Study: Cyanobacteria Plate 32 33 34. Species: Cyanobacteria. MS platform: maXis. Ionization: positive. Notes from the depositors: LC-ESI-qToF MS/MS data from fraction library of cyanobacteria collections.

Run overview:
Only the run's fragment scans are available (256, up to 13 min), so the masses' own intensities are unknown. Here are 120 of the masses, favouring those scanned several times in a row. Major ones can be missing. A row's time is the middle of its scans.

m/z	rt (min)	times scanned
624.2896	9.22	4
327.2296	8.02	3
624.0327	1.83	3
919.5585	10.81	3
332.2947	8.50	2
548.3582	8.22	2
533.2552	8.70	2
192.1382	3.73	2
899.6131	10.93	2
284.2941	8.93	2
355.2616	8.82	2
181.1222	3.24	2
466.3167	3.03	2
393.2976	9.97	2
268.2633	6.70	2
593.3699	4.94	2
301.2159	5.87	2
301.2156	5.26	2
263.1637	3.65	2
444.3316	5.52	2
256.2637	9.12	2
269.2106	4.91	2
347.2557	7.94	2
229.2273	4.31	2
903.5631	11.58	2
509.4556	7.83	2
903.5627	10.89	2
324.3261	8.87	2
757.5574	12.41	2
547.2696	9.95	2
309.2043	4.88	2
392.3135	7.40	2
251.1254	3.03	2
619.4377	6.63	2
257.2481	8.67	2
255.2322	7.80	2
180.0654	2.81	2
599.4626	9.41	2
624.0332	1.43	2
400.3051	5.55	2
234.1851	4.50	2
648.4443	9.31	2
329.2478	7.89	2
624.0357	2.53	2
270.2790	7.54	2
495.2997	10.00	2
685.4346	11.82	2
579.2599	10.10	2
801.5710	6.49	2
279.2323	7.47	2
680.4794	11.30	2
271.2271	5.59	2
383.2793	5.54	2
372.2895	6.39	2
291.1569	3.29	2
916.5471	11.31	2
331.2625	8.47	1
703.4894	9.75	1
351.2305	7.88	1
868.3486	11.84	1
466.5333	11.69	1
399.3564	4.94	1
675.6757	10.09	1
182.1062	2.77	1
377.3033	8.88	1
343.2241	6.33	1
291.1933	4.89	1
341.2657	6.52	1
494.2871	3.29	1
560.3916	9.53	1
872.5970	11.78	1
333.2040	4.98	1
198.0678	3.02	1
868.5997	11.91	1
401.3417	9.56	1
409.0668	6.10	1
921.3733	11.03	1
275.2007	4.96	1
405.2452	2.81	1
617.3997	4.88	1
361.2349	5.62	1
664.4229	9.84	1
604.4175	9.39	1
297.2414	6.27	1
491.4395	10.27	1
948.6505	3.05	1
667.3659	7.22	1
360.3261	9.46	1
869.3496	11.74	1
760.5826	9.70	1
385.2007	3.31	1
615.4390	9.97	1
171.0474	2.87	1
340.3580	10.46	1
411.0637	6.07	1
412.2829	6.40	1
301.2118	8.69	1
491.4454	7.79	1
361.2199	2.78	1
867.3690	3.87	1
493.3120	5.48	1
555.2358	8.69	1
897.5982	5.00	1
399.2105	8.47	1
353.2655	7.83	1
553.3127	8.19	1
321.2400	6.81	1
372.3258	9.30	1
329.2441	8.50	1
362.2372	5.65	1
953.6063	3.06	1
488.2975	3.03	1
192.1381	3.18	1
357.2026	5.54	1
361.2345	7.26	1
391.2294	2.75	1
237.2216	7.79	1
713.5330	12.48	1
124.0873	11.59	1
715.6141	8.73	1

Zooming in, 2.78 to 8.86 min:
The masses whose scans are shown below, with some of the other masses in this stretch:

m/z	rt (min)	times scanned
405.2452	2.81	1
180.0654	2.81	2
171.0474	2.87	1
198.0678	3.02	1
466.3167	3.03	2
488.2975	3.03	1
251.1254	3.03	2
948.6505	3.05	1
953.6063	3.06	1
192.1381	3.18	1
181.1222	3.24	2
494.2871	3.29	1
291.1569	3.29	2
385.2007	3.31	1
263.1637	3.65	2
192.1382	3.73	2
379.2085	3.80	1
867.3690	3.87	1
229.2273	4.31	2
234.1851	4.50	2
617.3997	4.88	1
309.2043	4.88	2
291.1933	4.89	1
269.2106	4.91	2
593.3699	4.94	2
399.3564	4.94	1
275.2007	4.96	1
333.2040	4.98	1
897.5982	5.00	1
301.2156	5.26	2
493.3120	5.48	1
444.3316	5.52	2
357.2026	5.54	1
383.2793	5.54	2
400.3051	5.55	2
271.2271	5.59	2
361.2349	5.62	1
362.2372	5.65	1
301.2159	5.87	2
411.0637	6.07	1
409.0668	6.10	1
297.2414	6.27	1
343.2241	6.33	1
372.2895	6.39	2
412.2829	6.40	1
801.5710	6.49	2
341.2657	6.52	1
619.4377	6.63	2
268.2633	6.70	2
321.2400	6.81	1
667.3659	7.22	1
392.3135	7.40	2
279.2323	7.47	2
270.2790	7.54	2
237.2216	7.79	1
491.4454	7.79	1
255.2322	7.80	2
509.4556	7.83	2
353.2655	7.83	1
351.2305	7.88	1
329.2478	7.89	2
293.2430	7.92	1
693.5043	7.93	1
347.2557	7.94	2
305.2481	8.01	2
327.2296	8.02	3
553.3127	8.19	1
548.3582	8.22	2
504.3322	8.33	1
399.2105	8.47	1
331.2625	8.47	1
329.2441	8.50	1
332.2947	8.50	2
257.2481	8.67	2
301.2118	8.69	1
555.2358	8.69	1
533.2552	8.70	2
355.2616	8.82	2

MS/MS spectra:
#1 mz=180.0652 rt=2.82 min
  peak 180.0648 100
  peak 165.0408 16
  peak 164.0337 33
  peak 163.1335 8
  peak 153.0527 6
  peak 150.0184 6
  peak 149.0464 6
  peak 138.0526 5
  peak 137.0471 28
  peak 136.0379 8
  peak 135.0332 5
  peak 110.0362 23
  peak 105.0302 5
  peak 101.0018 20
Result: Ion formula probably C9H10NO3+. The call may need more than this one scan. Estimated probability 0.66.
Peaks: 110.0362 C6H6O2+•; 137.0471 C7H7NO2+•; 149.0464 C8H7NO2+•; 150.0184 C7H4NO3+ (loss of C2H6); 164.0337 C8H6NO3+ (loss of CH4); 180.0648 C9H10NO3+ precursor

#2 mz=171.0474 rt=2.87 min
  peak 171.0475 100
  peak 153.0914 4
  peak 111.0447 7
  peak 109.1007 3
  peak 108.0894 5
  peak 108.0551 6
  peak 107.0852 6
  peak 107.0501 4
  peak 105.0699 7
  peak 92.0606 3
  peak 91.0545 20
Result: Ion C8H11O2S+, likely [M+H]+ of C8H10O2S; structure open. Estimated probability 0.94.
Peaks: 91.0545 C7H7+ (loss of CH4O2S); 105.0699 C8H9+ (loss of H2O2S); 107.0501 C7H7O+ (loss of CH4OS); 107.0852 C8H11+ (loss of O2S); 111.0447 C6H7O2+ (loss of C2H4S); 171.0475 C8H11O2S+ precursor
Ranked candidates for C8H10O2S [M+H]+: methyl p-tolyl sulfone, Cc1ccc(S(C)(=O)=O)cc1: 0.34; 1-methyl-2-methylsulfonylbenzene, Cc1ccccc1S(C)(=O)=O: 0.07; something else: 0.59

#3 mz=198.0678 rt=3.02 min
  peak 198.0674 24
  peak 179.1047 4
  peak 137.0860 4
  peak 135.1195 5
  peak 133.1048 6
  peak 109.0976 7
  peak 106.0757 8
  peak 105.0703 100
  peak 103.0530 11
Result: Small ions: 105.0703 C8H9+. Ranked ion formulas (unconfirmed): C10H13ClNO+, score 0.15. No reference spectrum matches.

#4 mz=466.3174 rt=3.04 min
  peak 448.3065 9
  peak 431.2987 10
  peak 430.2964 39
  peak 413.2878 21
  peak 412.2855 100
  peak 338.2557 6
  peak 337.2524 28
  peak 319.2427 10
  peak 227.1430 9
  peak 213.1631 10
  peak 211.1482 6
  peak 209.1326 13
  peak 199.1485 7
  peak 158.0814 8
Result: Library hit: glycocholic acid; C26H43NO6; [M+H]+; CC(CCC(=O)NCC(=O)O)C1CCC2C3C(O)CC4CC(O)CCC4(C)C3CC(O)C12C.
Peaks: 158.0814 C7H12NO3+; 199.1485 C15H19+; 209.1326 C16H17+; 211.1482 C16H19+; 213.1631 C16H21+; 227.1430 C16H19O+; 319.2427 C24H31+; 337.2524 C24H33O+; 412.2855 C26H38NO3+ (loss of 3 H2O); 430.2964 C26H40NO4+ (loss of 2 H2O); 448.3065 C26H42NO5+ (loss of H2O)

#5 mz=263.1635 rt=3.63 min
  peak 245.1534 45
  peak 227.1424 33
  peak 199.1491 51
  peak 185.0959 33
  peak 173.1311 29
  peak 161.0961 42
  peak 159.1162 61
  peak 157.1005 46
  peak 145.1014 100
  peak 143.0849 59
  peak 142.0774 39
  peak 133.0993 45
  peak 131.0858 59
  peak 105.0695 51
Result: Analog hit: 2,3-dihydroaromaticin | C=C1C(=O)OC2CC(C)C3CCC(=O)C3(C)CC12 | [M+H]+ | delta +14.0157 | +CH2. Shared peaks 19, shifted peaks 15. Likely C16H22O3, observed as [M+H]+. Reads as one more CH2 (methylated form or homolog). Treat the relationship as a lead only.
Peaks: 105.0695 C8H9+; 131.0858 C10H11+; 142.0774 C11H10+•; 143.0849 C11H11+; 145.1014 C11H13+; 157.1005 C12H13+; 159.1162 C12H15+; 161.0961 C11H13O+; 185.0959 C13H13O+; 199.1491 C15H19+ (loss of CH2O2 + H2O); 227.1424 C16H19O+ (loss of 2 H2O); 245.1534 C16H21O2+ (loss of H2O)

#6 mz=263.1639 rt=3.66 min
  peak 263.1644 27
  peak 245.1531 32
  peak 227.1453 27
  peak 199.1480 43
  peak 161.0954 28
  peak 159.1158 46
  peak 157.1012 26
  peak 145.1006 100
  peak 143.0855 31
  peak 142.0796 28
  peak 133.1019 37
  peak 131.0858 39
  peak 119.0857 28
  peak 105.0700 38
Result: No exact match. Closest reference: a known compound, CC1=CCCC(C)C(=O)C=C2C(C1)OC(=O)C2C ([M+H]+ 249.1485), shifted by +14.0157 (+CH2). (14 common, 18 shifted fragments) That gives C16H22O3 ([M+H]+). Treat the relationship as a lead only.
Peaks: 105.0700 C8H9+; 119.0857 C9H11+; 131.0858 C10H11+; 133.1019 C10H13+; 143.0855 C11H11+; 145.1006 C11H13+; 157.1012 C12H13+; 159.1158 C12H15+; 161.0954 C11H13O+; 199.1480 C15H19+ (loss of CH2O2 + H2O); 245.1531 C16H21O2+ (loss of H2O); 263.1644 C16H23O3+ precursor

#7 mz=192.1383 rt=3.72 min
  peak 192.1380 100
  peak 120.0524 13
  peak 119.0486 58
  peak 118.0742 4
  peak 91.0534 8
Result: The ion is C12H18NO+. Estimated probability 1.00. Likely class: Benzene and substituted derivatives.
Peaks: 91.0534 C7H7+; 119.0486 C8H7O+ (loss of C4H11N); 192.1380 C12H18NO+ precursor

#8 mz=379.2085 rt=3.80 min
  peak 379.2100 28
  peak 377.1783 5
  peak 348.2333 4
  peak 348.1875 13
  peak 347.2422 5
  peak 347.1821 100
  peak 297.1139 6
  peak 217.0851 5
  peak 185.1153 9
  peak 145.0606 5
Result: Neutral losses: CH4O to 347.1821. Ranked ion formulas (unconfirmed): C16H31N2O8+, score 0.09. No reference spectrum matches.

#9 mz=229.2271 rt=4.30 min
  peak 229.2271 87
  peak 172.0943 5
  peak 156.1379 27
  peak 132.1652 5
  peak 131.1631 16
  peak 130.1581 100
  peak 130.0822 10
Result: Ion C13H29N2O+, likely [M+H]+ of C13H28N2O; structure open. Estimated probability 0.99.
Peaks: 130.1581 C8H20N+ (loss of C5H9NO); 156.1379 C9H18NO+ (loss of C4H11N); 229.2271 C13H29N2O+ precursor
Ranked candidates for C13H28N2O [M+H]+: 1,1,3-tributylurea, CCCCNC(=O)N(CCCC)CCCC: 0.14; something else: 0.86

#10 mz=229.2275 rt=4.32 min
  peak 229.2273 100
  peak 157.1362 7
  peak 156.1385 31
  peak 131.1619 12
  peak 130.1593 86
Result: Ion C13H29N2O+, likely [M+H]+ of C13H28N2O; structure open. Estimated probability 1.00.
Peaks: 130.1593 C8H20N+ (loss of C5H9NO); 156.1385 C9H18NO+ (loss of C4H11N); 229.2273 C13H29N2O+ precursor
Ranked candidates for C13H28N2O [M+H]+: 1,1,3-tributylurea, CCCCNC(=O)N(CCCC)CCCC: 0.14; something else: 0.86

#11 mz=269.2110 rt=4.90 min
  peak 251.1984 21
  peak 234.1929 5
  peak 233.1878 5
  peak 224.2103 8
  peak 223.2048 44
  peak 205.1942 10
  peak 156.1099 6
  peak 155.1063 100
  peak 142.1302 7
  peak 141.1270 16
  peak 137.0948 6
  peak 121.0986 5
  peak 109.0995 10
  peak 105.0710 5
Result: The ion is C16H29O3+. This scan alone may not settle the call. Estimated probability 0.95.
Peaks: 141.1270 C9H17O+; 155.1063 C9H15O2+; 205.1942 C15H25+ (loss of CH2O2 + H2O); 223.2048 C15H27O+ (loss of CH2O2)

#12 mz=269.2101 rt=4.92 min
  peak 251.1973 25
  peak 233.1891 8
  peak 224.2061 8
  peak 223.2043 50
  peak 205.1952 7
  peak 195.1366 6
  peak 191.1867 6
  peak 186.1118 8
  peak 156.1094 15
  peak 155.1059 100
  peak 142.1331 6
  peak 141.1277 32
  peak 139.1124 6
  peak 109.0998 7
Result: The ion is C16H29O3+. Estimated probability 0.95.
Peaks: 139.1124 C9H15O+; 141.1277 C9H17O+; 155.1059 C9H15O2+; 195.1366 C12H19O2+ (loss of C4H10O); 205.1952 C15H25+ (loss of CH2O2 + H2O); 223.2043 C15H27O+ (loss of CH2O2); 233.1891 C16H25O+ (loss of 2 H2O)

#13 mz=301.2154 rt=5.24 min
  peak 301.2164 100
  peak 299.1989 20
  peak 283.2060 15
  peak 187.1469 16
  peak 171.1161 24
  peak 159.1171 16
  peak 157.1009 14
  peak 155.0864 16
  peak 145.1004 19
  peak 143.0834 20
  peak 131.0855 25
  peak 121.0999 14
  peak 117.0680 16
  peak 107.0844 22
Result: The ion is C20H29O2+. Estimated probability 0.99.
Peaks: 107.0844 C8H11+; 131.0855 C10H11+; 145.1004 C11H13+; 155.0864 C12H11+; 157.1009 C12H13+; 159.1171 C12H15+; 171.1161 C13H15+; 187.1469 C14H19+; 283.2060 C20H27O+ (loss of H2O); 301.2164 C20H29O2+ precursor

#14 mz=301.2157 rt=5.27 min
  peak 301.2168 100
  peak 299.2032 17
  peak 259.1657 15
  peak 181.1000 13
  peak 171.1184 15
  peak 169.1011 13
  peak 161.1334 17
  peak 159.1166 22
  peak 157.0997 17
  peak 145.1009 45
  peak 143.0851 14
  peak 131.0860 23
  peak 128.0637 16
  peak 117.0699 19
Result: The ion is C20H29O2+.

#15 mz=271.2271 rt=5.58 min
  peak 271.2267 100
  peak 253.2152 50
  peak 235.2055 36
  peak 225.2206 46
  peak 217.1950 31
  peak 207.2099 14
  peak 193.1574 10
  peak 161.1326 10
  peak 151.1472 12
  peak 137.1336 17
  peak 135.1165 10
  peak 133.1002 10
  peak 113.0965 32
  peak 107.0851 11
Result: Ion C16H31O3+, likely [M+H]+ of C16H30O3; structure open. Estimated probability 0.91.
Peaks: 107.0851 C8H11+; 113.0965 C7H13O+; 133.1002 C10H13+; 135.1165 C10H15+; 151.1472 C11H19+; 193.1574 C13H21O+; 207.2099 C15H27+ (loss of CH2O2 + H2O); 217.1950 C16H25+ (loss of 3 H2O); 225.2206 C15H29O+ (loss of CH2O2); 235.2055 C16H27O+ (loss of 2 H2O); 253.2152 C16H29O2+ (loss of H2O); 271.2267 C16H31O3+ precursor
Ranked candidates for C16H30O3 [M+H]+: 10-keto palmitic acid, CCCCCCC(=O)CCCCCCCCC(=O)O: 0.27; something else: 0.73

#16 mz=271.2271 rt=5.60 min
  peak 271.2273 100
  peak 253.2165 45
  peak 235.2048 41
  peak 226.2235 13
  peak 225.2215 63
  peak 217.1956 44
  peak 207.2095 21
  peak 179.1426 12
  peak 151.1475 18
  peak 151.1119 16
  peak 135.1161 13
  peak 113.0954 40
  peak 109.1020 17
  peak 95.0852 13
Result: Ion C16H31O3+, likely [M+H]+ of C16H30O3; structure open. Estimated probability 0.91.
Peaks: 95.0852 C7H11+; 109.1020 C8H13+; 113.0954 C7H13O+; 135.1161 C10H15+; 151.1475 C11H19+; 207.2095 C15H27+ (loss of CH2O2 + H2O); 217.1956 C16H25+ (loss of 3 H2O); 225.2215 C15H29O+ (loss of CH2O2); 235.2048 C16H27O+ (loss of 2 H2O); 253.2165 C16H29O2+ (loss of H2O); 271.2273 C16H31O3+ precursor
Ranked candidates for C16H30O3 [M+H]+: 10-keto palmitic acid, CCCCCCC(=O)CCCCCCCCC(=O)O: 0.27; something else: 0.73

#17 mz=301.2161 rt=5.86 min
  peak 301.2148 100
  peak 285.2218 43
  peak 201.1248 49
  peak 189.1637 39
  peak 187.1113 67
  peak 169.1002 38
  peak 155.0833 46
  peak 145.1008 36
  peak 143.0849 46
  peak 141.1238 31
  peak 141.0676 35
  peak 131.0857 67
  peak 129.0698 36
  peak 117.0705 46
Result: The ion is C20H29O2+. Estimated probability 1.00.
Peaks: 117.0705 C9H9+; 129.0698 C10H9+; 131.0857 C10H11+; 143.0849 C11H11+; 145.1008 C11H13+; 169.1002 C13H13+; 187.1113 C13H15O+; 189.1637 C14H21+; 301.2148 C20H29O2+ precursor

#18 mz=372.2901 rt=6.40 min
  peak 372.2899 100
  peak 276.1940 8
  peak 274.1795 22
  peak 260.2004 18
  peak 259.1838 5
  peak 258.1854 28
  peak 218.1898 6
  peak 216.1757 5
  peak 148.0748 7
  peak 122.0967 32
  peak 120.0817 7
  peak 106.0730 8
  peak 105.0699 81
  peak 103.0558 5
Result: The ion is C24H38NO2+. Estimated probability 1.00.
Peaks: 105.0699 C8H9+; 120.0817 C8H10N+; 122.0967 C8H12N+; 148.0748 C9H10NO+; 216.1757 C15H22N+; 218.1898 C15H24N+; 258.1854 C17H24NO+; 260.2004 C17H26NO+; 274.1795 C17H24NO2+ (loss of C7H14); 276.1940 C17H26NO2+ (loss of C7H12); 372.2899 C24H38NO2+ precursor

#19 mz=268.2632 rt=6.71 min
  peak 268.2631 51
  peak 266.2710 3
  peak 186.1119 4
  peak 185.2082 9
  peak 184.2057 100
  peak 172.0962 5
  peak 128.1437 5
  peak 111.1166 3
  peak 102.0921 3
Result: Ion C17H34NO+, likely [M+H]+ of C17H33NO; structure open. Estimated probability 0.78.
Peaks: 128.1437 C8H18N+; 184.2057 C12H26N+ (loss of C5H8O); 268.2631 C17H34NO+ precursor

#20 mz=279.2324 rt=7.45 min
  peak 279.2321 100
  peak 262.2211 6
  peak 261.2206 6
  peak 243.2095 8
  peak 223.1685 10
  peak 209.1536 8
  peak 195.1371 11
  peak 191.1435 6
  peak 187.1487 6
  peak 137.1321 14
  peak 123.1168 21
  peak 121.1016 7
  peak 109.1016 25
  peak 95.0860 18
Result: The ion is C18H31O2+. Estimated probability 1.00.
Peaks: 95.0860 C7H11+; 109.1016 C8H13+; 121.1016 C9H13+; 123.1168 C9H15+; 137.1321 C10H17+; 191.1435 C13H19O+ (loss of C5H12O); 195.1371 C12H19O2+ (loss of C6H12); 209.1536 C13H21O2+ (loss of C5H10); 223.1685 C14H23O2+ (loss of C4H8); 243.2095 C18H27+ (loss of 2 H2O); 261.2206 C18H29O+ (loss of H2O); 279.2321 C18H31O2+ precursor

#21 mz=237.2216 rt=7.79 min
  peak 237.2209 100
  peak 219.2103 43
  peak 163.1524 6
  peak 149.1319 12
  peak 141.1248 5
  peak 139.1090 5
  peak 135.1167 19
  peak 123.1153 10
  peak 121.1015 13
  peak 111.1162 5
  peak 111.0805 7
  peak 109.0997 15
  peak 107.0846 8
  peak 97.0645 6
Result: The ion is C16H29O+. Estimated probability 1.00.
Peaks: 97.0645 C6H9O+; 107.0846 C8H11+; 111.0805 C7H11O+; 111.1162 C8H15+; 121.1015 C9H13+; 135.1167 C10H15+; 149.1319 C11H17+ (loss of C5H12O); 219.2103 C16H27+ (loss of H2O); 237.2209 C16H29O+ precursor

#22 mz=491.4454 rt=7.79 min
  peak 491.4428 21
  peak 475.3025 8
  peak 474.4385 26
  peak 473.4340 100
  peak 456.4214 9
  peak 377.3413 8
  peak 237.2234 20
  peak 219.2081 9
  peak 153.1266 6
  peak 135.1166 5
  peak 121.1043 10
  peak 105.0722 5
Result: Ion formula probably C32H59O3+. This scan alone may not settle the call. Estimated probability 0.84.
Peaks: 135.1166 C10H15+; 153.1266 C10H17O+; 377.3413 C25H45O2+; 473.4340 C32H57O2+ (loss of H2O); 491.4428 C32H59O3+ precursor

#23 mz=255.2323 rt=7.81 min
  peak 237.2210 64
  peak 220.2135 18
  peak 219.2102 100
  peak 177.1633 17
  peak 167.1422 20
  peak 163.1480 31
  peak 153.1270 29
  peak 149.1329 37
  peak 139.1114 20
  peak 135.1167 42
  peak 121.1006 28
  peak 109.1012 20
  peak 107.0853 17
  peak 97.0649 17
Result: The ion is C16H31O2+. Estimated probability 1.00.
Peaks: 97.0649 C6H9O+; 107.0853 C8H11+; 109.1012 C8H13+; 121.1006 C9H13+; 135.1167 C10H15+; 139.1114 C9H15O+; 153.1270 C10H17O+; 167.1422 C11H19O+ (loss of C5H12O); 177.1633 C13H21+; 219.2102 C16H27+ (loss of 2 H2O); 237.2210 C16H29O+ (loss of H2O)

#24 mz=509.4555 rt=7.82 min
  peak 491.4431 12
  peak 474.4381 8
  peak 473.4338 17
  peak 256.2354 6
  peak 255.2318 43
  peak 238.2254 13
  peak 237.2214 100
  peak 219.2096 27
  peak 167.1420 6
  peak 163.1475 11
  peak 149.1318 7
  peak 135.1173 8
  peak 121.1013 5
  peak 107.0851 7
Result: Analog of FA 16:1 ester of 3-hydroxydecanoic acid; mass difference +84.0939, +C6H12. 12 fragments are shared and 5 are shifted. Ion C32H61O4+, neutral C32H60O4. The link is tentative.
Peaks: 149.1318 C11H17+; 163.1475 C12H19+; 167.1420 C11H19O+; 219.2096 C16H27+; 237.2214 C16H29O+; 255.2318 C16H31O2+; 473.4338 C32H57O2+ (loss of 2 H2O)

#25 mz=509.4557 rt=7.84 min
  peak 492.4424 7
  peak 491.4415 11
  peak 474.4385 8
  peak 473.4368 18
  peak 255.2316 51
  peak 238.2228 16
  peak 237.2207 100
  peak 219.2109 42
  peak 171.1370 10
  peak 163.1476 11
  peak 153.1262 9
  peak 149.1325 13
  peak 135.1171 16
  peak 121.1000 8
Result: The ion is C32H61O4+. Estimated probability 1.00.
Peaks: 121.1000 C9H13+; 135.1171 C10H15+; 149.1325 C11H17+; 163.1476 C12H19+; 171.1370 C10H19O2+; 219.2109 C16H27+; 237.2207 C16H29O+; 255.2316 C16H31O2+; 473.4368 C32H57O2+ (loss of 2 H2O)

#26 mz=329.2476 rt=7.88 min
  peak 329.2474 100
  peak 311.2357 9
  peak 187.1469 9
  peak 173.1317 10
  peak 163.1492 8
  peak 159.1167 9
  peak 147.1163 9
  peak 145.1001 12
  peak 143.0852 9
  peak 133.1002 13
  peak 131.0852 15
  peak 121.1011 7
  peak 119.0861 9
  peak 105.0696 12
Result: Tentative: FA 22:6 (C22H32O2, [M+H]+).
Peaks: 105.0696 C8H9+; 119.0861 C9H11+; 121.1011 C9H13+; 131.0852 C10H11+; 133.1002 C10H13+; 143.0852 C11H11+; 145.1001 C11H13+; 147.1163 C11H15+; 159.1167 C12H15+; 173.1317 C13H17+; 187.1469 C14H19+; 311.2357 C22H31O+ (loss of H2O); 329.2474 C22H33O2+ precursor

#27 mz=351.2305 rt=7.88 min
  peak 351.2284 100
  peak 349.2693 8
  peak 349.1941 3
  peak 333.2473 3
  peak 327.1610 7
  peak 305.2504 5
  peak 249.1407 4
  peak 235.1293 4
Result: Appears at about the same time as scan 26, and the two masses fit one molecule, C22H32O2, as [M+H]+ there and [M+Na]+ here. So this ion is probably C22H32NaO2+.

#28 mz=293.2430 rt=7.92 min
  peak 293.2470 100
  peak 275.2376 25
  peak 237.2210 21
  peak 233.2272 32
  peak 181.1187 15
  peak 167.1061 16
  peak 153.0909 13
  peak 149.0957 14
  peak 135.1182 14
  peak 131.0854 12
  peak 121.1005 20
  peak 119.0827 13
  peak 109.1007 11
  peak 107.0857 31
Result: Formula: undetermined. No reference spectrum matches.

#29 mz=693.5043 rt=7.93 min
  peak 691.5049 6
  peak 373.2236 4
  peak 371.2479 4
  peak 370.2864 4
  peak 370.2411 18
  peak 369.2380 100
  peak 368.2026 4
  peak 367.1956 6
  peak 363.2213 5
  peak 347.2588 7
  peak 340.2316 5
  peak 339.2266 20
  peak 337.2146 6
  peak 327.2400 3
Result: Ranked ion formulas (unconfirmed): C39H69N2O8+, score 0.13. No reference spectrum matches.

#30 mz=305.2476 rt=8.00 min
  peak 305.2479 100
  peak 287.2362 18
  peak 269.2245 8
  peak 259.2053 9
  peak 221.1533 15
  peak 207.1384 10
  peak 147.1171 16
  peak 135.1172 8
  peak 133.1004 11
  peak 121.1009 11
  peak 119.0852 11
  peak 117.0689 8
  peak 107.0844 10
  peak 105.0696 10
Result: C20H32O2, [M+H]+: FA 20:4 or an isomer (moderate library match).
Peaks: 105.0696 C8H9+; 107.0844 C8H11+; 119.0852 C9H11+; 121.1009 C9H13+; 133.1004 C10H13+; 135.1172 C10H15+; 147.1171 C11H15+; 207.1384 C13H19O2+ (loss of C7H14); 221.1533 C14H21O2+ (loss of C6H12); 259.2053 C18H27O+ (loss of C2H6O); 269.2245 C20H29+ (loss of 2 H2O); 287.2362 C20H31O+ (loss of H2O); 305.2479 C20H33O2+ precursor

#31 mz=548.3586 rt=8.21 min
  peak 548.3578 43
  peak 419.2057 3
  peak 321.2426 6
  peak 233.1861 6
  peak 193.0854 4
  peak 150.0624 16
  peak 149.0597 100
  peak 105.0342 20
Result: Ion C31H50NO7+, likely [M+NH4]+ of C31H46O7; structure open. Estimated probability 0.99. Likely class: Benzene and substituted derivatives.
Peaks: 105.0342 C7H5O+; 149.0597 C9H9O2+; 321.2426 C20H33O3+; 548.3578 C31H50NO7+ precursor
Ranked candidates for C31H46O7 [M+NH4]+: CC(C)(C)CC(C)(C)c1ccc(OCCOCCOCCOCCOCCOC(=O)c2ccccc2)cc1 (in silico): 0.16; CCCCCCCCc1ccc(OCCOCCOCCOCCOCCOC(=O)c2ccccc2)cc1: 0.14; something else: 0.70

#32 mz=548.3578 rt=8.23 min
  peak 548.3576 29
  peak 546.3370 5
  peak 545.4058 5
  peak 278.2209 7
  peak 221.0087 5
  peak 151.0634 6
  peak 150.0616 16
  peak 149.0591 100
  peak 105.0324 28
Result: Ion C31H50NO7+, likely [M+NH4]+ of C31H46O7; structure open. Estimated probability 0.97. Likely class: Benzene and substituted derivatives.
Peaks: 105.0324 C7H5O+; 149.0591 C9H9O2+; 548.3576 C31H50NO7+ precursor
Ranked candidates for C31H46O7 [M+NH4]+: CC(C)(C)CC(C)(C)c1ccc(OCCOCCOCCOCCOCCOC(=O)c2ccccc2)cc1 (in silico): 0.16; CCCCCCCCc1ccc(OCCOCCOCCOCCOCCOC(=O)c2ccccc2)cc1: 0.14; something else: 0.70

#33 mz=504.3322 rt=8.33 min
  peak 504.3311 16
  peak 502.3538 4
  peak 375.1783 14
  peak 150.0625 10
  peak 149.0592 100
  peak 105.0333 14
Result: The ion is C29H46NO6+. Estimated probability 0.97.
Peaks: 105.0333 C7H5O+; 149.0592 C9H9O2+; 375.1783 C21H27O6+; 504.3311 C29H46NO6+ precursor

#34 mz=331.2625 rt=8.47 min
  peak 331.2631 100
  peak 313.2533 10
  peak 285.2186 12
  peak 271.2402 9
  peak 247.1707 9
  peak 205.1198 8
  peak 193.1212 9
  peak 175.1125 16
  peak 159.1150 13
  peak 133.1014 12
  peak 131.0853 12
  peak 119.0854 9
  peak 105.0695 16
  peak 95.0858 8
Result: Tentatively the lipid FA 22:5 (C22H34O2, [M+H]+). Estimated probability 0.60.
Peaks: 95.0858 C7H11+; 105.0695 C8H9+; 119.0854 C9H11+; 131.0853 C10H11+; 133.1014 C10H13+; 175.1125 C12H15O+; 193.1212 C12H17O2+; 247.1707 C16H23O2+ (loss of C6H12); 271.2402 C20H31+ (loss of C2H4O2); 313.2533 C22H33O+ (loss of H2O); 331.2631 C22H35O2+ precursor

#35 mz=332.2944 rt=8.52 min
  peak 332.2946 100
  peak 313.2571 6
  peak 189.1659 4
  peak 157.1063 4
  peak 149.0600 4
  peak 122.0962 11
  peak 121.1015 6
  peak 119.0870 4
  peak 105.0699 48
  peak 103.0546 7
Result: Ion C22H38NO+, likely [M+H]+ of C22H37NO; structure open. Estimated probability 0.96. Likely class: Fatty Acyls.
Peaks: 103.0546 C8H7+; 105.0699 C8H9+; 121.1015 C9H13+; 122.0962 C8H12N+; 332.2946 C22H38NO+ precursor

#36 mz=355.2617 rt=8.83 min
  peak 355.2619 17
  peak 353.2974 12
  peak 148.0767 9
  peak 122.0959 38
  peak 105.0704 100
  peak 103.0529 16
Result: The ion is C22H36NaO2+. Another ion of the same compound would help confirm this. Estimated probability 0.94.
Peaks: 105.0704 C8H9+; 355.2619 C22H36NaO2+ precursor

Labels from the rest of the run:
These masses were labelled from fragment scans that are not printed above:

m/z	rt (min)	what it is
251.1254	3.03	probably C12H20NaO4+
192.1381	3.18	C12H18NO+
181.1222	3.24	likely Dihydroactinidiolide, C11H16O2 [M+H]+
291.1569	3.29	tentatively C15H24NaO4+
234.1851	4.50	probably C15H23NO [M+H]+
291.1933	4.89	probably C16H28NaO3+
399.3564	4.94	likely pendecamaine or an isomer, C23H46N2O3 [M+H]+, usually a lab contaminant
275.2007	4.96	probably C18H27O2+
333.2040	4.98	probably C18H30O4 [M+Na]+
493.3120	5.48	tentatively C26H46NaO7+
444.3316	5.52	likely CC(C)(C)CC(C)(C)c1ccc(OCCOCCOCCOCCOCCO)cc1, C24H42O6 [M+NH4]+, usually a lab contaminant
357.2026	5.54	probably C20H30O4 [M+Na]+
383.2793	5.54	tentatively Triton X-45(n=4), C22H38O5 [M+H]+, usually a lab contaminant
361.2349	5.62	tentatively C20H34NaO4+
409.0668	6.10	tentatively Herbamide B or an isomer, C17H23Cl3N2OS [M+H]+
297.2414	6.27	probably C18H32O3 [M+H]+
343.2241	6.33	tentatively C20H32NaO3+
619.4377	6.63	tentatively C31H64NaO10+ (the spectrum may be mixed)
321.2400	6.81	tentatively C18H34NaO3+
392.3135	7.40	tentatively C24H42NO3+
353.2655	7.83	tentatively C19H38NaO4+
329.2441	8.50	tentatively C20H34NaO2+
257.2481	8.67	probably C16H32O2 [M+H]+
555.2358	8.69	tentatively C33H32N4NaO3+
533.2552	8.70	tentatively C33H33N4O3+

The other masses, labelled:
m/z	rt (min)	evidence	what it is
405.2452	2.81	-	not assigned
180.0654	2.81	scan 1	tentatively C9H10NO3+
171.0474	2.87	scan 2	probably C8H10O2S [M+H]+
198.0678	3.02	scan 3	not assigned
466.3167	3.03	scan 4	putatively glycocholic acid, C26H43NO6 [M+H]+
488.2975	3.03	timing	probably [M+Na]+ of the molecule that gives 466.3167 (putatively glycocholic acid)
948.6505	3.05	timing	probably [2M+NH4]+ of the molecule that gives 466.3167 (putatively glycocholic acid)
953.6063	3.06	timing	probably [2M+Na]+ of the molecule that gives 466.3167 (putatively glycocholic acid)
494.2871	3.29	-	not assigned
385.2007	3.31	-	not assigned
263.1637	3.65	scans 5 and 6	probably C16H22O3 [M+H]+
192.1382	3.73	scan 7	C12H18NO+
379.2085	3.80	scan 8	not assigned
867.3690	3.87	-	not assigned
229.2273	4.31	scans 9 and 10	probably C13H28N2O [M+H]+
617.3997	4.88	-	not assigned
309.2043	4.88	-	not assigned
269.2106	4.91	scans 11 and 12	probably C16H29O3+
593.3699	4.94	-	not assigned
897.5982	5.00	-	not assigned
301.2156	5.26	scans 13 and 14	C20H29O2+
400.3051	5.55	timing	probably [M+NH4]+ of the molecule that gives 383.2793 (tentatively Triton X-45(n=4)), usually a lab contaminant
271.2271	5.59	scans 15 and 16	probably C16H30O3 [M+H]+
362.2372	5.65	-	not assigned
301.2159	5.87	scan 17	C20H29O2+
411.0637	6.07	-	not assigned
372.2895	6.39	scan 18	C24H38NO2+
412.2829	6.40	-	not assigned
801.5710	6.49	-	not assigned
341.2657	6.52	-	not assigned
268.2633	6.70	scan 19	probably C17H33NO [M+H]+
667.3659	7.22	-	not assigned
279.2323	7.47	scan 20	C18H31O2+
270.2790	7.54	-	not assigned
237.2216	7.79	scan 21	C16H29O+
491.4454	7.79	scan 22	tentatively C32H59O3+
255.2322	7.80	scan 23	C16H31O2+
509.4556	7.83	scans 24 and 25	C32H61O4+
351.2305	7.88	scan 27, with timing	probably [M+Na]+ of the molecule that gives 329.2478 (tentatively FA 22:6 or an isomer)
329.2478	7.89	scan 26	tentatively FA 22:6 or an isomer, C22H32O2 [M+H]+
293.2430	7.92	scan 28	not assigned
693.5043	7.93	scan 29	not assigned
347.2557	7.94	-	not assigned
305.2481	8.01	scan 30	tentatively FA 20:4 or an isomer, C20H32O2 [M+H]+
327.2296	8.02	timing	probably [M+Na]+ of the molecule that gives 305.2481 (tentatively FA 20:4 or an isomer)
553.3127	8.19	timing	probably [M+Na]+ of the molecule that gives 548.3582 (C31H46O7)
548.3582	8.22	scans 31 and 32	probably C31H46O7 [M+NH4]+
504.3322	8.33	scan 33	C29H46NO6+
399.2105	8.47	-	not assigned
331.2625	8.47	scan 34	tentatively FA 22:5, C22H34O2 [M+H]+
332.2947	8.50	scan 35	probably C22H37NO [M+H]+
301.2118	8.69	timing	probably [M+2Na-H]+ of the molecule that gives 257.2481 (C16H32O2)
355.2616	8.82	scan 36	probably C22H36NaO2+

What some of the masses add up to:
- At 3.03 min, 4 masses probably come from one molecule, putatively glycocholic acid (C26H43NO6): 466.3167 [M+H]+, 488.2975 [M+Na]+, 953.6063 [2M+Na]+ and 948.6505 [2M+NH4]+.
- At 5.54 min, 2 masses probably come from one molecule, tentatively Triton X-45(n=4) (C22H38O5), usually a lab contaminant: 383.2793 [M+H]+ and 400.3051 [M+NH4]+.
- At 7.89 min, 2 masses probably come from one molecule, tentatively FA 22:6 or an isomer (C22H32O2): 329.2478 [M+H]+ and 351.2305 [M+Na]+.
- At 8.01 min, 2 masses probably come from one molecule, tentatively FA 20:4 or an isomer (C20H32O2): 305.2481 [M+H]+ and 327.2296 [M+Na]+.
- At 8.22 min, 2 masses probably come from one molecule, C31H46O7: 548.3582 [M+NH4]+ and 553.3127 [M+Na]+.
- At 8.67 min, 2 masses probably come from one molecule, C16H32O2: 257.2481 [M+H]+ and 301.2118 [M+2Na-H]+.